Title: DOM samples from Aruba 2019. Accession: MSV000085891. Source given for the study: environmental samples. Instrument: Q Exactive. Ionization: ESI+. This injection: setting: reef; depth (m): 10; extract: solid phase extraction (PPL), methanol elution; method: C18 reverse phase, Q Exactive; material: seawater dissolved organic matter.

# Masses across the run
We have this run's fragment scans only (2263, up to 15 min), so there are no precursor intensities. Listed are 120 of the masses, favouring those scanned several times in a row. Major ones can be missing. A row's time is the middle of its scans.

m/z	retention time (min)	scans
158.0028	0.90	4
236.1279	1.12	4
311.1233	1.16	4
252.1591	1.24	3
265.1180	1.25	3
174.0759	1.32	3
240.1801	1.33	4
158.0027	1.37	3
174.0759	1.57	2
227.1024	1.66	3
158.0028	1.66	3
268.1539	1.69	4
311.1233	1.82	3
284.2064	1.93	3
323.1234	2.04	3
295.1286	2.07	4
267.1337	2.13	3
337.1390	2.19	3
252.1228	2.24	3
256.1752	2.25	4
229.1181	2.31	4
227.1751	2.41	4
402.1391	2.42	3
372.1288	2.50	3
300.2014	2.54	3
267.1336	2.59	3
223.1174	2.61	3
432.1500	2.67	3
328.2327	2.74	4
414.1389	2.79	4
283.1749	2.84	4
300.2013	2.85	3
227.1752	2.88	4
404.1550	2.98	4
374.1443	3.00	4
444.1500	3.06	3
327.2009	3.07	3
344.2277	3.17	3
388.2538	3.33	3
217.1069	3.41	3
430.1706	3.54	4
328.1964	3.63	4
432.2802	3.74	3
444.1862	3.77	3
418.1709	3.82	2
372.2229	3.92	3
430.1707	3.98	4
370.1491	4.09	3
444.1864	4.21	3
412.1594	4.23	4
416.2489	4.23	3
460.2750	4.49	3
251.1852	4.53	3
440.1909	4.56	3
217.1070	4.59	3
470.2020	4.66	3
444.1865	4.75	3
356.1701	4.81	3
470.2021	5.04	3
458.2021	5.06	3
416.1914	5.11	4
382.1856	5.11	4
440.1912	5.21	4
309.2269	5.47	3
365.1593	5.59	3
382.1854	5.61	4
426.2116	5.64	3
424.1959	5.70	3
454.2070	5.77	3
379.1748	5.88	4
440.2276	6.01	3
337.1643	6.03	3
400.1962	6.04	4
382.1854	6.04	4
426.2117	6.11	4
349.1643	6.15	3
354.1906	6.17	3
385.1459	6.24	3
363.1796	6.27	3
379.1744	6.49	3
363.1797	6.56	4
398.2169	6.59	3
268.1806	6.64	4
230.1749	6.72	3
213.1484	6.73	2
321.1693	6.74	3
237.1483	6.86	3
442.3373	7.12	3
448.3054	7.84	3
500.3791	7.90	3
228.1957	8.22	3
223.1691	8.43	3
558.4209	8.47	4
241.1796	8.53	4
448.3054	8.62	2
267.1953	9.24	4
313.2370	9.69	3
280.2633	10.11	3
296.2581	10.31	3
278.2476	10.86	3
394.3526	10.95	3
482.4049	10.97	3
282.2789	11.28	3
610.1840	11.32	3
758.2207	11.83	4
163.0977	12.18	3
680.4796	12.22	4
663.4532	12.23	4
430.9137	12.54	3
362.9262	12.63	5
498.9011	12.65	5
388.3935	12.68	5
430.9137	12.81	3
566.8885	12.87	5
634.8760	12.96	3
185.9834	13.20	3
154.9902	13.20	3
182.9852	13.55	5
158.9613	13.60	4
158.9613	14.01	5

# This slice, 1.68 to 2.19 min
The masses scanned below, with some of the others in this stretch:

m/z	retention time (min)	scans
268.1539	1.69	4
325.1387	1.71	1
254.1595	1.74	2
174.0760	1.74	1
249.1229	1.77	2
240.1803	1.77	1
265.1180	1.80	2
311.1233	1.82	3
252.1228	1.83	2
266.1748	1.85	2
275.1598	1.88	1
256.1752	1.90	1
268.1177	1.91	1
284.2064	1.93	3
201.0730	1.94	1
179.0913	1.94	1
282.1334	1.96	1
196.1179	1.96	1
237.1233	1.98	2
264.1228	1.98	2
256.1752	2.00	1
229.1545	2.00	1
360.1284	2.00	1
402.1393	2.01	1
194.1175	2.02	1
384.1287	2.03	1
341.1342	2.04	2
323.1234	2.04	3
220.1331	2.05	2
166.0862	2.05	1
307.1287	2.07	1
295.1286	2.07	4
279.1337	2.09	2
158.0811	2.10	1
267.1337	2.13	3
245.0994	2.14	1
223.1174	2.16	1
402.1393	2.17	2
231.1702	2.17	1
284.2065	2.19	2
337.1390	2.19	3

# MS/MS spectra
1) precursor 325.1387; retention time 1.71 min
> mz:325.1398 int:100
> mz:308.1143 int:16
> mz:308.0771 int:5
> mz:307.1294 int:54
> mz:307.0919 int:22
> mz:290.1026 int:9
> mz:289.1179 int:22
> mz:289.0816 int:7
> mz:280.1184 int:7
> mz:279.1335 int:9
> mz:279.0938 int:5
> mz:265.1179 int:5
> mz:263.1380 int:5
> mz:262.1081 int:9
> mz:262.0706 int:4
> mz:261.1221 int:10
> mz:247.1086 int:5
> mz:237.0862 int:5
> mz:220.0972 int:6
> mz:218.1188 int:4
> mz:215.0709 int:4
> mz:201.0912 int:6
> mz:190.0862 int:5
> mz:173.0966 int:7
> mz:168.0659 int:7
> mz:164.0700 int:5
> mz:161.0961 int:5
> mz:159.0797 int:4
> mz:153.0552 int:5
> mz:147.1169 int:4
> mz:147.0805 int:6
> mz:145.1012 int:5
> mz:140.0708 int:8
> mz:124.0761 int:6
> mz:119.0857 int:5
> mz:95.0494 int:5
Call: Ion formula C15H21N2O6+; adduct and structure open.
Peaks:
  95.0494: C6H7O+
  119.0857: C9H11+
  124.0761: C7H10NO+
  140.0708: C7H10NO2+ loss of C8H11NO4
  145.1012: C11H13+ loss of C4H8N2O6
  147.0805: C10H11O+ loss of C5H10N2O5
  147.1169: C11H15+ loss of C4H6N2O6
  153.0552: C8H9O3+ loss of C7H12N2O3
  159.0797: C11H11O+ loss of C4H10N2O5
  161.0961: C11H13O+ loss of C4H8N2O5
  164.0700: C9H10NO2+ loss of C6H11NO4
  168.0659: C8H10NO3+ loss of C7H11NO3
  173.0966: C12H13O+ loss of C3H8N2O5
  190.0862: C11H12NO2+ loss of C4H9NO4
  201.0912: C13H13O2+ loss of C2H8N2O4
  215.0709: C13H11O3+
  218.1188: C13H16NO2+ loss of C2H5NO4
  220.0972: C12H14NO3+ loss of C3H7NO3
  247.1086: C13H15N2O3+ loss of C2H6O3
  262.0706: C13H12NO5+
  262.1081: C14H16NO4+ loss of CH5NO2
  265.1179: C13H17N2O4+ loss of C2H4O2
  279.1335: C14H19N2O4+ loss of CH2O2
  280.1184: C14H18NO5+ loss of CH3NO
  289.1179: C15H17N2O4+ loss of 2 H2O
  290.1026: C15H16NO5+ loss of H2O + NH3
  307.1294: C15H19N2O5+ loss of H2O
  325.1398: C15H21N2O6+ precursor

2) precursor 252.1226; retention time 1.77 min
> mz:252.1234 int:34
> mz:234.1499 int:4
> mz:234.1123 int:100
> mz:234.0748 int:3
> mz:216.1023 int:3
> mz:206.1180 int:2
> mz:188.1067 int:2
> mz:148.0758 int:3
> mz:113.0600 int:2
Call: C13H18NO4+; most likely C13H17NO4 as [M+H]+. No structure assigned.
Peaks:
  234.1123: C13H16NO3+ loss of H2O
  252.1234: C13H18NO4+ precursor

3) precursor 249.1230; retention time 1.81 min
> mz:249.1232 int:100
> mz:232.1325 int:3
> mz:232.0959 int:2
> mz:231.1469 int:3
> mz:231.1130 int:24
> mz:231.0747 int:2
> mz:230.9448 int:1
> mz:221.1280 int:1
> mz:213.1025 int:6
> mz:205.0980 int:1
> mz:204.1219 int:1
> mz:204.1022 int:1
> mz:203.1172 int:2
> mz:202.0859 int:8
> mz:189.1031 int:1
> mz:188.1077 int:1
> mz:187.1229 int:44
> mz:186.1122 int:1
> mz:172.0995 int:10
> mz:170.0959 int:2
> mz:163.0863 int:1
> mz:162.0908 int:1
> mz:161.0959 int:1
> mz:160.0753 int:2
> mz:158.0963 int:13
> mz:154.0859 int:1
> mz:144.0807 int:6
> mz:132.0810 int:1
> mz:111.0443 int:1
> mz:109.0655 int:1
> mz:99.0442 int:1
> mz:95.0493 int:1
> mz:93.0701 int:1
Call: Ion formula C13H17N2O3+; adduct and structure open.
Peaks:
  144.0807: C10H10N+ loss of C3H7NO3
  158.0963: C11H12N+ loss of C2H5NO3
  160.0753: C10H10NO+ loss of C3H7NO2
  172.0995: C11H12N2+•
  187.1229: C12H15N2+ loss of CH2O3
  202.0859: C12H12NO2+ loss of CH5NO
  203.1172: C12H15N2O+ loss of CH2O2
  213.1025: C13H13N2O+ loss of 2 H2O
  231.1130: C13H15N2O2+ loss of H2O
  249.1232: C13H17N2O3+ precursor

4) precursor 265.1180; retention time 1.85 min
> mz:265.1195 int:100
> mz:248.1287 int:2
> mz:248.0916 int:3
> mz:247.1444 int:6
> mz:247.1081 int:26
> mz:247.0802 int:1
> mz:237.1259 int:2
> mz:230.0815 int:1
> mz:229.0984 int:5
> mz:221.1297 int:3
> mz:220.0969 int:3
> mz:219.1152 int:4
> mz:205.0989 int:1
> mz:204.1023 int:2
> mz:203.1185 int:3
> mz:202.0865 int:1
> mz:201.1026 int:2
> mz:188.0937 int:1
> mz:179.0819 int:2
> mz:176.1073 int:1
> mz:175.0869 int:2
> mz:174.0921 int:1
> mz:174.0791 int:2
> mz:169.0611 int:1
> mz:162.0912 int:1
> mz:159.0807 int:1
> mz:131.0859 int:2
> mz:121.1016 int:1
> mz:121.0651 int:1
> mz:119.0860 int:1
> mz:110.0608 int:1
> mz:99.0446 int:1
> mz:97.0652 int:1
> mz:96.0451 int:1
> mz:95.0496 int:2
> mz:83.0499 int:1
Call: Ion formula C13H17N2O4+; adduct and structure open.
Peaks:
  83.0499: C5H7O+ loss of C8H10N2O3
  95.0496: C6H7O+ loss of C7H10N2O3
  96.0451: C5H6NO+ loss of C8H11NO3
  97.0652: C6H9O+ loss of C7H8N2O3
  99.0446: C5H7O2+ loss of C8H10N2O2
  110.0608: C6H8NO+ loss of C7H9NO3
  119.0860: C9H11+ loss of C4H6N2O4
  121.0651: C8H9O+ loss of C5H8N2O3
  121.1016: C9H13+ loss of C4H4N2O4
  131.0859: C10H11+ loss of C3H6N2O4
  159.0807: C11H11O+ loss of C2H6N2O3
  162.0912: C10H12NO+ loss of C3H5NO3
  169.0611: C7H9N2O3+ loss of C6H8O
  174.0921: C11H12NO+ loss of C2H5NO3
  175.0869: C10H11N2O+ loss of C3H6O3
  176.1073: C11H14NO+ loss of C2H3NO3
  179.0819: C9H11N2O2+ loss of C4H6O2
  201.1026: C12H13N2O+ loss of CH2O2 + H2O
  202.0865: C12H12NO2+ loss of CH5NO2
  203.1185: C12H15N2O+ loss of CH2O3
  204.1023: C12H14NO2+ loss of CH3NO2
  220.0969: C12H14NO3+ loss of CH3NO
  229.0984: C13H13N2O2+ loss of 2 H2O
  230.0815: C13H12NO3+ loss of H2O + NH3
  247.1081: C13H15N2O3+ loss of H2O
  248.0916: C13H14NO4+ loss of NH3
  265.1195: C13H17N2O4+ precursor

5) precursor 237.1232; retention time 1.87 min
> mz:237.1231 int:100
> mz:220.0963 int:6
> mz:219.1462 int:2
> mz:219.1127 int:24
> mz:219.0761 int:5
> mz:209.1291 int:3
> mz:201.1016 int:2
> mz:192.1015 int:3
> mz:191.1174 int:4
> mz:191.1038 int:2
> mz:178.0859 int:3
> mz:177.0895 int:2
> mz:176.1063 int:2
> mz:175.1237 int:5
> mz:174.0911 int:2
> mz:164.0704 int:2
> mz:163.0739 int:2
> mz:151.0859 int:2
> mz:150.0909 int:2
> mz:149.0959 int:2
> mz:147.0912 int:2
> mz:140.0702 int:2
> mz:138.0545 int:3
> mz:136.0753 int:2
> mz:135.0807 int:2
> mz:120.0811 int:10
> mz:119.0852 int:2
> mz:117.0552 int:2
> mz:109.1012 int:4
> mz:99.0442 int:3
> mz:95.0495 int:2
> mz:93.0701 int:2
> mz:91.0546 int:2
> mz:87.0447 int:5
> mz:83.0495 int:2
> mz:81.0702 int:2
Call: Ion formula C12H17N2O3+; adduct and structure open.
Peaks:
  81.0702: C6H9+ loss of C6H8N2O3
  83.0495: C5H7O+ loss of C7H10N2O2
  87.0447: C4H7O2+ loss of C8H10N2O
  91.0546: C7H7+ loss of C5H10N2O3
  93.0701: C7H9+ loss of C5H8N2O3
  95.0495: C6H7O+ loss of C6H10N2O2
  99.0442: C5H7O2+ loss of C7H10N2O
  109.1012: C8H13+ loss of C4H4N2O3
  117.0552: C5H9O3+ loss of C7H8N2
  119.0852: C9H11+ loss of C3H6N2O3
  120.0811: C8H10N+ loss of C4H7NO3
  135.0807: C9H11O+ loss of C3H6N2O2
  136.0753: C8H10NO+ loss of C4H7NO2
  138.0545: C7H8NO2+ loss of C5H9NO
  140.0702: C7H10NO2+ loss of C5H7NO
  147.0912: C9H11N2+ loss of C3H6O3
  149.0959: C10H13O+ loss of C2H4N2O2
  150.0909: C9H12NO+ loss of C3H5NO2
  151.0859: C8H11N2O+ loss of C4H6O2
  164.0704: C9H10NO2+ loss of C3H7NO
  174.0911: C11H12NO+ loss of CH5NO2
  175.1237: C11H15N2+ loss of CH2O3
  176.1063: C11H14NO+ loss of CH3NO2
  178.0859: C10H12NO2+ loss of C2H5NO
  191.1174: C11H15N2O+ loss of CH2O2
  192.1015: C11H14NO2+ loss of CH3NO
  201.1016: C12H13N2O+ loss of 2 H2O
  209.1291: C11H17N2O2+ loss of CO
  219.1127: C12H15N2O2+ loss of H2O
  220.0963: C12H14NO3+ loss of NH3
  237.1231: C12H17N2O3+ precursor

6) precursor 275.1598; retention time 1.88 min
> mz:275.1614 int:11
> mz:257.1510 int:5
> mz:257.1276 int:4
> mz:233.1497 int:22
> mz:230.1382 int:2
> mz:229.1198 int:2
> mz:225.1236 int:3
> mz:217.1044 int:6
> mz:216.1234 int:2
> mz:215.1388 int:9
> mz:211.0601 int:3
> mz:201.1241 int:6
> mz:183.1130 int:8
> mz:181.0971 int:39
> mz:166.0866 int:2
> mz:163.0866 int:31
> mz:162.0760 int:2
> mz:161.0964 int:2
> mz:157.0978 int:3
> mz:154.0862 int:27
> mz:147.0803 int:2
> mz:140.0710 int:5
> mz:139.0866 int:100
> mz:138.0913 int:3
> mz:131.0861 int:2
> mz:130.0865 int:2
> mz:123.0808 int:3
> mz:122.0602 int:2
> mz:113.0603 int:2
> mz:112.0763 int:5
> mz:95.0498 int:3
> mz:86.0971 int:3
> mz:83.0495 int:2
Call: Ion formula C12H23N2O5+; adduct and structure open.
Peaks:
  112.0763: C6H10NO+ loss of C6H13NO4
  139.0866: C7H11N2O+ loss of C5H12O4
  140.0710: C7H10NO2+ loss of C5H13NO3
  154.0862: C8H12NO2+ loss of C4H11NO3
  163.0866: C9H11N2O+
  181.0971: C9H13N2O2+
  183.1130: C9H15N2O2+ loss of C3H8O3
  201.1241: C9H17N2O3+ loss of C3H6O2
  215.1388: C10H19N2O3+ loss of C2H4O2
  233.1497: C10H21N2O4+ loss of C2H2O
  275.1614: C12H23N2O5+ precursor

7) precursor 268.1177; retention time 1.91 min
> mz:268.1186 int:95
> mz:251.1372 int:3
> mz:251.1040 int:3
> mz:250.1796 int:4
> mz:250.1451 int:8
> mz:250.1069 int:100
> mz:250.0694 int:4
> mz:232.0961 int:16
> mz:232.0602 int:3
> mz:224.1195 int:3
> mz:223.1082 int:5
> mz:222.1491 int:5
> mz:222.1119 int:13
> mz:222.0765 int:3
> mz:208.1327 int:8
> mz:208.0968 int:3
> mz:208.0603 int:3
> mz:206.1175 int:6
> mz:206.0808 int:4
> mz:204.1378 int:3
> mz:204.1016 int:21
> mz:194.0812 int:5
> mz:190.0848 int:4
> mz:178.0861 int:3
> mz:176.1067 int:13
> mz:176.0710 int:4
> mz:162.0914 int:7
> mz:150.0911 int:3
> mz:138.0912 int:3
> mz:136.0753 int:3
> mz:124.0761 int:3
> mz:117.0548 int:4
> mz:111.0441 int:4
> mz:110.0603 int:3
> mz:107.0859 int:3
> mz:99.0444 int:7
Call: C13H18NO5+; most likely C13H17NO5 as [M+H]+. No structure assigned.
Peaks:
  99.0444: C5H7O2+ loss of C8H11NO3
  111.0441: C6H7O2+ loss of C7H11NO3
  117.0548: C5H9O3+ loss of C8H9NO2
  162.0914: C10H12NO+ loss of C3H6O4
  176.0710: C10H10NO2+ loss of C3H8O3
  176.1067: C11H14NO+ loss of C2H4O4
  194.0812: C10H12NO3+ loss of C3H6O2
  204.1016: C12H14NO2+ loss of CH2O2 + H2O
  206.1175: C12H16NO2+ loss of CH2O3
  222.1119: C12H16NO3+ loss of CH2O2
  232.0961: C13H14NO3+ loss of 2 H2O
  250.1069: C13H16NO4+ loss of H2O
  268.1186: C13H18NO5+ precursor

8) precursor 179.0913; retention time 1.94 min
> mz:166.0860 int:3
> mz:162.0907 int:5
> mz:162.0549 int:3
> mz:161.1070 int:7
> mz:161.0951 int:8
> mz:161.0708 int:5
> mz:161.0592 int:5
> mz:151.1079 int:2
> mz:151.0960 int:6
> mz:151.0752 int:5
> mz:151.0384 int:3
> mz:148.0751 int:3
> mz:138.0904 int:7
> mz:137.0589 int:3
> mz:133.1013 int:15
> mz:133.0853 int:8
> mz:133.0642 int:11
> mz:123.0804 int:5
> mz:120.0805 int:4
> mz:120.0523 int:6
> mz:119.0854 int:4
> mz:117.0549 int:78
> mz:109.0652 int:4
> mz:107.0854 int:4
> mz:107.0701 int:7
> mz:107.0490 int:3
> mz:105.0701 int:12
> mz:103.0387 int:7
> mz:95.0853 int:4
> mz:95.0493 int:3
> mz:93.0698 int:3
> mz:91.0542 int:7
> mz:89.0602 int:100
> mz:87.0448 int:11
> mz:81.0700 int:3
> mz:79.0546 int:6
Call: C7H15O5+; most likely C7H14O5 as [M+H]+. No structure assigned.
Peaks:
  79.0546: C6H7+
  87.0448: C4H7O2+ loss of C3H8O3
  89.0602: C4H9O2+ loss of C3H6O3
  103.0387: C4H7O3+ loss of C3H8O2
  107.0701: C4H11O3+ loss of C3H4O2
  117.0549: C5H9O3+ loss of C2H6O2
  133.0853: C6H13O3+ loss of CH2O2
  151.0960: C6H15O4+ loss of CO

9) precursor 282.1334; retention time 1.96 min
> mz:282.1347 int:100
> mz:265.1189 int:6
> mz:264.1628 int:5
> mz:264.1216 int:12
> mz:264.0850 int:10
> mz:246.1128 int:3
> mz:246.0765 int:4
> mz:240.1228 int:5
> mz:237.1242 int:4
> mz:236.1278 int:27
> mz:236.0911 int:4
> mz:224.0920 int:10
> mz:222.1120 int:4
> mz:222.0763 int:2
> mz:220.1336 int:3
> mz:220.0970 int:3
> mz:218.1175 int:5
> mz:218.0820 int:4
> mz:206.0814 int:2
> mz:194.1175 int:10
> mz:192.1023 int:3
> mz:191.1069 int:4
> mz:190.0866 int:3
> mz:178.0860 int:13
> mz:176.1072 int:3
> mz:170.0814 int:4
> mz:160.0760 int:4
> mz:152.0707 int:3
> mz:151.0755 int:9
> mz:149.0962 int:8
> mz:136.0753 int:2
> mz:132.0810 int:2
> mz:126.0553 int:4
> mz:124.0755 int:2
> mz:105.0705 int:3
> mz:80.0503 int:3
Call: C14H20NO5+; most likely C14H19NO5 as [M+H]+. No structure assigned.
Structure candidates for C14H19NO5 [M+H]+, most likely first:
  CC(=O)C=CC=C(C)C1CNC(C(=O)O)C1CC(=O)O (in silico) (22%)
  none of these (78%)
Peaks:
  80.0503: C5H6N+
  105.0705: C8H9+ loss of C6H11NO5
  124.0755: C7H10NO+ loss of C7H10O4
  126.0553: C6H8NO2+ loss of C8H12O3
  132.0810: C9H10N+ loss of C5H10O5
  136.0753: C8H10NO+ loss of C6H10O4
  149.0962: C10H13O+ loss of C4H7NO4
  151.0755: C9H11O2+ loss of C5H9NO3
  152.0707: C8H10NO2+ loss of C6H10O3
  160.0760: C10H10NO+ loss of C4H10O4
  170.0814: C8H12NO3+ loss of C6H8O2
  176.1072: C11H14NO+ loss of C3H6O4
  178.0860: C10H12NO2+ loss of C4H8O3
  190.0866: C11H12NO2+ loss of C3H8O3
  191.1069: C12H15O2+ loss of C2H5NO3
  192.1023: C11H14NO2+ loss of C3H6O3
  194.1175: C11H16NO2+ loss of C3H4O3
  206.0814: C11H12NO3+ loss of C3H8O2
  218.0820: C12H12NO3+
  218.1175: C13H16NO2+ loss of CH2O2 + H2O
  220.0970: C12H14NO3+ loss of C2H6O2
  220.1336: C13H18NO2+ loss of CH2O3
  222.0763: C11H12NO4+ loss of C3H8O
  222.1120: C12H16NO3+ loss of C2H4O2
  224.0920: C11H14NO4+ loss of C3H6O
  236.0911: C12H14NO4+ loss of C2H6O
  236.1278: C13H18NO3+ loss of CH2O2
  240.1228: C12H18NO4+ loss of C2H2O
  246.1128: C14H16NO3+ loss of 2 H2O
  282.1347: C14H20NO5+ precursor

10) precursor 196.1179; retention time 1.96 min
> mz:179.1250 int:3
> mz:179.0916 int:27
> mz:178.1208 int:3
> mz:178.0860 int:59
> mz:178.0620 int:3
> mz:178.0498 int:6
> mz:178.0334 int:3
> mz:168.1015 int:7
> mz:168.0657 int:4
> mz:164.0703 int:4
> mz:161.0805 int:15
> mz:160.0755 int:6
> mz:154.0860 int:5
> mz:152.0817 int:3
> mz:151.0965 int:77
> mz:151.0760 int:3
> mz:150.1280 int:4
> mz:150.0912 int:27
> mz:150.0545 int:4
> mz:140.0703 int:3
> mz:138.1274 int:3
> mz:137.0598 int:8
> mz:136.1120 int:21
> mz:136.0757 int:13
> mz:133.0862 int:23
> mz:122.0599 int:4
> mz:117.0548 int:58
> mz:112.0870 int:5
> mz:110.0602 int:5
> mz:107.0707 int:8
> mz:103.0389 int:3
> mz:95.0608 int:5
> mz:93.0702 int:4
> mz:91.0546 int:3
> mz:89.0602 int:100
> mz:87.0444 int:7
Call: Appears at about the same time as scan 8, and the two masses fit one molecule, C7H14O5, as [M+H]+ there and [M+NH4]+ here. The ion is then C7H18NO5+.
Peaks:
  87.0444: C4H7O2+
  89.0602: C4H9O2+ loss of C3H9NO3
  107.0707: C4H11O3+ loss of C3H7NO2
  117.0548: C5H9O3+
  133.0862: C6H13O3+ loss of CH5NO2
  151.0965: C6H15O4+ loss of CH3NO
  161.0805: C7H13O4+ loss of H2O + NH3

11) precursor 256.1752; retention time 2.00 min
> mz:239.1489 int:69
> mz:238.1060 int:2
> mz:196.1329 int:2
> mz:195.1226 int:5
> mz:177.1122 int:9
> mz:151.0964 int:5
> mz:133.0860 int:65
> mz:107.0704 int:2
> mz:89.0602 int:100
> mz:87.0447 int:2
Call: Best structure, with high confidence: pentaethylene glycol, OCCOCCOCCOCCOCCO (C10H22O6, [M+NH4]+). Likely class: Organooxygen compounds.
Structure candidates for C10H22O6 [M+NH4]+, most likely first:
  pentaethylene glycol, OCCOCCOCCOCCOCCO (91%)
  none of these (9%)
Peaks:
  89.0602: C4H9O2+
  133.0860: C6H13O3+
  151.0964: C6H15O4+ loss of C4H11NO2
  177.1122: C8H17O4+
  195.1226: C8H19O5+ loss of C2H7NO
  239.1489: C10H23O6+ loss of NH3

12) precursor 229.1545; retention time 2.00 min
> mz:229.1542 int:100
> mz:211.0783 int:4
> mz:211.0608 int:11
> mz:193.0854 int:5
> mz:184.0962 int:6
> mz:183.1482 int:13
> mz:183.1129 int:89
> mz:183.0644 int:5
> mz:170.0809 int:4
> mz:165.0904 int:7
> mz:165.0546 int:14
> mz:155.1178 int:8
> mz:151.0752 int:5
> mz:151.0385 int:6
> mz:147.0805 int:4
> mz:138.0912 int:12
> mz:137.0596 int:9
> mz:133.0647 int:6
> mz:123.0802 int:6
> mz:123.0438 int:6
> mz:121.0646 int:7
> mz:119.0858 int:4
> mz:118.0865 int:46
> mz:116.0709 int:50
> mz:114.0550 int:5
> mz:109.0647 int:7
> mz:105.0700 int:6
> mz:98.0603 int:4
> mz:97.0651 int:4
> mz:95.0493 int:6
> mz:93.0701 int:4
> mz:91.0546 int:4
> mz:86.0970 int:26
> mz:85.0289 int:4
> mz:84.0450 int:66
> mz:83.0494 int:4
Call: C11H21N2O3+; most likely C11H20N2O3 as [M+H]+. No structure assigned. Likely class: Carboxylic acids and derivatives.
Peaks:
  83.0494: C5H7O+ loss of C6H14N2O2
  84.0450: C4H6NO+ loss of C7H15NO2
  85.0289: C4H5O2+ loss of C7H16N2O
  86.0970: C5H12N+ loss of C6H9NO3
  91.0546: C7H7+
  93.0701: C7H9+ loss of C4H12N2O3
  95.0493: C6H7O+ loss of C5H14N2O2
  97.0651: C6H9O+ loss of C5H12N2O2
  98.0603: C5H8NO+ loss of C6H13NO2
  105.0700: C8H9+
  109.0647: C7H9O+ loss of C4H12N2O2
  114.0550: C5H8NO2+ loss of C6H13NO
  116.0709: C5H10NO2+ loss of C6H11NO
  118.0865: C5H12NO2+ loss of C6H9NO
  119.0858: C9H11+
  121.0646: C8H9O+
  123.0438: C7H7O2+
  123.0802: C8H11O+ loss of C3H10N2O2
  133.0647: C9H9O+
  137.0596: C8H9O2+
  138.0912: C8H12NO+ loss of C3H9NO2
  147.0805: C10H11O+
  151.0752: C9H11O2+
  155.1178: C8H15N2O+ loss of C3H6O2
  165.0904: C10H13O2+
  170.0809: C8H12NO3+ loss of C3H9N
  183.1129: C9H15N2O2+ loss of C2H6O
  184.0962: C9H14NO3+ loss of C2H7N
  229.1542: C11H21N2O3+ precursor

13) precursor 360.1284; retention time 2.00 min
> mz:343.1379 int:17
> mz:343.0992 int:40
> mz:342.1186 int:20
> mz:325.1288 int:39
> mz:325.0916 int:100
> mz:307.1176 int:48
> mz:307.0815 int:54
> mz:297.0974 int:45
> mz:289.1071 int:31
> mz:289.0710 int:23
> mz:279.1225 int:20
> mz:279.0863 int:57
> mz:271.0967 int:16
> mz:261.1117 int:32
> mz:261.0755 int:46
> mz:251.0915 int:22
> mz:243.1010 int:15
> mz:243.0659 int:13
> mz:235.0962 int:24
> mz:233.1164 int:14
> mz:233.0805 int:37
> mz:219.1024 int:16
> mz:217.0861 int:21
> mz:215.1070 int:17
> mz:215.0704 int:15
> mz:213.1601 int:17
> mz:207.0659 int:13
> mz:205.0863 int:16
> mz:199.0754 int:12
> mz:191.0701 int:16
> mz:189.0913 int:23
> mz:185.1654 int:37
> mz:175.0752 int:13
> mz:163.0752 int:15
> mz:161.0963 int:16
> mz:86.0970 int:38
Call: Ion formula C15H22NO9+; adduct and structure open.
Peaks:
  161.0963: C11H13O+ loss of C4H9NO8
  163.0752: C10H11O2+ loss of C5H11NO7
  175.0752: C11H11O2+ loss of C4H11NO7
  189.0913: C12H13O2+ loss of C3H9NO7
  191.0701: C11H11O3+ loss of C4H11NO6
  199.0754: C13H11O2+
  205.0863: C12H13O3+ loss of C3H9NO6
  207.0659: C11H11O4+ loss of C4H11NO5
  215.0704: C13H11O3+
  215.1070: C14H15O2+
  217.0861: C13H13O3+
  219.1024: C13H15O3+ loss of C2H7NO6
  233.0805: C13H13O4+
  235.0962: C13H15O4+ loss of C2H7NO5
  243.0659: C14H11O4+
  251.0915: C13H15O5+ loss of C2H7NO4
  261.0755: C14H13O5+
  279.0863: C14H15O6+
  289.0710: C15H13O6+
  297.0974: C14H17O7+ loss of CH5NO2
  307.0815: C15H15O7+ loss of 2 H2O + NH3
  325.0916: C15H17O8+ loss of H2O + NH3
  342.1186: C15H20NO8+ loss of H2O

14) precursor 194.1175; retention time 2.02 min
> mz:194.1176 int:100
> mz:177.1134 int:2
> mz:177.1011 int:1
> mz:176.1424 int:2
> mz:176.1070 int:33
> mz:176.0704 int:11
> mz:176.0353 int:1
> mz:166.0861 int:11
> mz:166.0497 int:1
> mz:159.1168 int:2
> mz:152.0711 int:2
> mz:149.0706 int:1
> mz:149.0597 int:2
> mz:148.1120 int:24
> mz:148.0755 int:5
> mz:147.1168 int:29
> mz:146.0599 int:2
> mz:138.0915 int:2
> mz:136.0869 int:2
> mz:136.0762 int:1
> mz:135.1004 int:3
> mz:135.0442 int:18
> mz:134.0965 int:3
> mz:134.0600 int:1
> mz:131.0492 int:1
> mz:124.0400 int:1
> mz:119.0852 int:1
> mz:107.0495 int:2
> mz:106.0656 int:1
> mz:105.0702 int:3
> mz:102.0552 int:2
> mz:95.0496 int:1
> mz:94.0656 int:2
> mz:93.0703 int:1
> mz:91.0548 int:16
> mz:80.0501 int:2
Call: Ion formula C11H16NO2+; adduct and structure open.
Peaks:
  80.0501: C5H6N+ loss of C6H10O2
  91.0548: C7H7+ loss of C4H9NO2
  93.0703: C7H9+ loss of C4H7NO2
  94.0656: C6H8N+ loss of C5H8O2
  102.0552: C4H8NO2+ loss of C7H8
  105.0702: C8H9+ loss of C3H7NO2
  107.0495: C7H7O+ loss of C4H9NO
  124.0400: C6H6NO2+ loss of C5H10
  134.0600: C8H8NO+ loss of C3H8O
  134.0965: C9H12N+ loss of C2H4O2
  135.0442: C8H7O2+ loss of C3H9N
  136.0762: C8H10NO+ loss of C3H6O
  138.0915: C8H12NO+ loss of C3H4O
  146.0599: C9H8NO+
  148.0755: C9H10NO+ loss of C2H6O
  148.1120: C10H14N+ loss of CH2O2
  149.0597: C9H9O2+ loss of C2H7N
  152.0711: C8H10NO2+ loss of C3H6
  166.0861: C9H12NO2+ loss of C2H4
  176.1070: C11H14NO+ loss of H2O
  194.1176: C11H16NO2+ precursor

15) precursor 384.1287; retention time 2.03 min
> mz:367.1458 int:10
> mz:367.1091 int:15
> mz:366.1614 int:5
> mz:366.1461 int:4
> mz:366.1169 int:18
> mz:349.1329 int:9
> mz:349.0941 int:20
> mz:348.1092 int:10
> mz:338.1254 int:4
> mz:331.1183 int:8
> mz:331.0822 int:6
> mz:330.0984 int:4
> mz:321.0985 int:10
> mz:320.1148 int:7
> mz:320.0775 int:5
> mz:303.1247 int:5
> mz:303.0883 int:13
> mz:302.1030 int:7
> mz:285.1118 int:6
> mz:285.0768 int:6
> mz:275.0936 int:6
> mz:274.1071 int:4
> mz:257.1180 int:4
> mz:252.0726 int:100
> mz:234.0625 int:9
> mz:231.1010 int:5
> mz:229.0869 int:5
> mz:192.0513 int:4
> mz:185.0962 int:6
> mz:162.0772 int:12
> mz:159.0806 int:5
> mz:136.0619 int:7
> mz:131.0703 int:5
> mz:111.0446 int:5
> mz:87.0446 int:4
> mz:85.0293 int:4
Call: Ion formula C17H22NO9+; adduct and structure open. Another ion of the same compound would help confirm this.
Peaks:
  85.0293: C4H5O2+
  87.0446: C4H7O2+
  111.0446: C6H7O2+
  131.0703: C6H11O3+
  159.0806: C11H11O+
  162.0772: C6H12NO4+
  185.0962: C13H13O+ loss of C4H9NO8
  192.0513: C6H10NO6+ loss of C11H12O3
  229.0869: C14H13O3+ loss of C3H9NO6
  231.1010: C14H15O3+ loss of C3H7NO6
  252.0726: C8H14NO8+ loss of C9H8O
  257.1180: C16H17O3+ loss of CH5NO6
  274.1071: C15H16NO4+ loss of C2H6O5
  285.0768: C16H13O5+
  302.1030: C16H16NO5+
  320.0775: C15H14NO7+
  330.0984: C17H16NO6+ loss of 3 H2O
  331.0822: C17H15O7+ loss of 2 H2O + NH3
  348.1092: C17H18NO7+ loss of 2 H2O

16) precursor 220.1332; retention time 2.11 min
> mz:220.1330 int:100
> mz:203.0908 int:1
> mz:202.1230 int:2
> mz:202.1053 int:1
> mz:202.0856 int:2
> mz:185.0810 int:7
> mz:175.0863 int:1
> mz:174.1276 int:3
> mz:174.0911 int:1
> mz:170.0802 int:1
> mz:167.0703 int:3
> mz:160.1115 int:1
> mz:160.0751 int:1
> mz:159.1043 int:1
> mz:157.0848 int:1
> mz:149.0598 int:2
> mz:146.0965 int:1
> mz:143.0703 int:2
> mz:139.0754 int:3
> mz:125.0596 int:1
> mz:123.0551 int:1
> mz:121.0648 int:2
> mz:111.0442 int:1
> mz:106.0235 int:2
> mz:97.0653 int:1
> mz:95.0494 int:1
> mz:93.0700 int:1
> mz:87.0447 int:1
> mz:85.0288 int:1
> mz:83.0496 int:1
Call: C13H18NO2+; most likely C13H17NO2 as [M+H]+. No structure assigned.
Peaks:
  83.0496: C5H7O+ loss of C8H11NO
  85.0288: C4H5O2+ loss of C9H13N
  87.0447: C4H7O2+ loss of C9H11N
  93.0700: C7H9+ loss of C6H9NO2
  95.0494: C6H7O+ loss of C7H11NO
  97.0653: C6H9O+ loss of C7H9NO
  111.0442: C6H7O2+ loss of C7H11N
  121.0648: C8H9O+ loss of C5H9NO
  125.0596: C7H9O2+ loss of C6H9N
  139.0754: C8H11O2+ loss of C5H7N
  146.0965: C10H12N+ loss of C3H6O2
  149.0598: C9H9O2+ loss of C4H9N
  160.0751: C10H10NO+ loss of C3H8O
  160.1115: C11H14N+ loss of C2H4O2
  174.0911: C11H12NO+ loss of C2H6O
  174.1276: C12H16N+ loss of CH2O2
  202.1230: C13H16NO+ loss of H2O
  220.1330: C13H18NO2+ precursor

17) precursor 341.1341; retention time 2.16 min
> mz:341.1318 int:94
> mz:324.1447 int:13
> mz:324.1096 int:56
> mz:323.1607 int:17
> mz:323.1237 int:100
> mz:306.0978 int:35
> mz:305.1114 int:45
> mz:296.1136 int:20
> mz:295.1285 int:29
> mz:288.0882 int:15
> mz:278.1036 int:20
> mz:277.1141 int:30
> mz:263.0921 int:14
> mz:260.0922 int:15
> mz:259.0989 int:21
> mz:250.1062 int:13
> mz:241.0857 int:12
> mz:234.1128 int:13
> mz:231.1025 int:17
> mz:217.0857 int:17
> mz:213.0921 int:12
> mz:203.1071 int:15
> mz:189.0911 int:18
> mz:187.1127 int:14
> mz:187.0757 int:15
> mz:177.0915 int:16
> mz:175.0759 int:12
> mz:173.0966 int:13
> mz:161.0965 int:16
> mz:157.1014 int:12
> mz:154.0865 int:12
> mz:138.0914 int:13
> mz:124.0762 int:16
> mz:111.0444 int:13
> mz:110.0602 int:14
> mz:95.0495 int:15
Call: Losses from the precursor: H2O to 323.1237, H2O + NH3 to 306.0978, CH3NO to 296.1136, CH2O2 to 295.1285. Fragments with one fitting formula: 157.1014 C12H13+, 154.0865 C8H12NO2+, 138.0914 C8H12NO+, 124.0762 C7H10NO+, 111.0444 C6H7O2+, 110.0602 C6H8NO+, 95.0495 C6H7O+.

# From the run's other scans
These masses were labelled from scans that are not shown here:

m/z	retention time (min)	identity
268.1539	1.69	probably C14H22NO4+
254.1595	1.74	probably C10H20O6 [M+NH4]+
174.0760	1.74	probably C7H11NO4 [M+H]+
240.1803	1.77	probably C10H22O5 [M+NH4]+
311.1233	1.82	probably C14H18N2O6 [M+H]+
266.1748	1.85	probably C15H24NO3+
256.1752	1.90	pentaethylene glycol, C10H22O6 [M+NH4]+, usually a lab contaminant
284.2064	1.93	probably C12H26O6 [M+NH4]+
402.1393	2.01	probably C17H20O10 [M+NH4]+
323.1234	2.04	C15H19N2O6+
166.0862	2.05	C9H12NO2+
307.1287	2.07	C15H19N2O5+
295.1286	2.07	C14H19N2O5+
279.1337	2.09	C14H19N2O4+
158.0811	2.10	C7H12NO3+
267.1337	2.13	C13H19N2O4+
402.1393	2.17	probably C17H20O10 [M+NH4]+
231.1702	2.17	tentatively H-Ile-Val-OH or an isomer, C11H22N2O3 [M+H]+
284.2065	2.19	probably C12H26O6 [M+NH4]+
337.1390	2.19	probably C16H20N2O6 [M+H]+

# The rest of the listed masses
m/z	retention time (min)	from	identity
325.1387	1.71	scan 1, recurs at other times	C15H21N2O6+ (perhaps background, or a peak's tail)
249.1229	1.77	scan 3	C13H17N2O3+
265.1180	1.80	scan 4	C13H17N2O4+
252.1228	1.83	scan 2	probably C13H17NO4 [M+H]+
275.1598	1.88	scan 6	C12H23N2O5+
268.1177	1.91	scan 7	probably C13H17NO5 [M+H]+
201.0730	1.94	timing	probably [M+Na]+ of the molecule that gives 179.0913 (C7H14O5)
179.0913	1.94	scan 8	probably C7H14O5 [M+H]+
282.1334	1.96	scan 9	probably C14H19NO5 [M+H]+
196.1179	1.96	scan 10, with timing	probably [M+NH4]+ of the molecule that gives 179.0913 (C7H14O5)
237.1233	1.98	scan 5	C12H17N2O3+
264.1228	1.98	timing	probably [M+H-H2O]+ of the molecule that gives 282.1334 (C14H19NO5)
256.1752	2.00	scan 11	pentaethylene glycol, C10H22O6 [M+NH4]+, usually a lab contaminant
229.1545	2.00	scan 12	probably C11H20N2O3 [M+H]+
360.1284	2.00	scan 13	C15H22NO9+
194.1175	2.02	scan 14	C11H16NO2+
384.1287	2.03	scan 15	probably C17H22NO9+
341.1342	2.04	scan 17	no label
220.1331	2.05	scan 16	probably C13H17NO2 [M+H]+
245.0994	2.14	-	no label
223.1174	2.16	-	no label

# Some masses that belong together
- At 1.94 min, 3 masses probably come from one molecule, C7H14O5: 179.0913 [M+H]+, 201.0730 [M+Na]+ and 196.1179 [M+NH4]+.
- At 1.96 min, 2 masses probably come from one molecule, C14H19NO5: 282.1334 [M+H]+ and 264.1228 [M+H-H2O]+.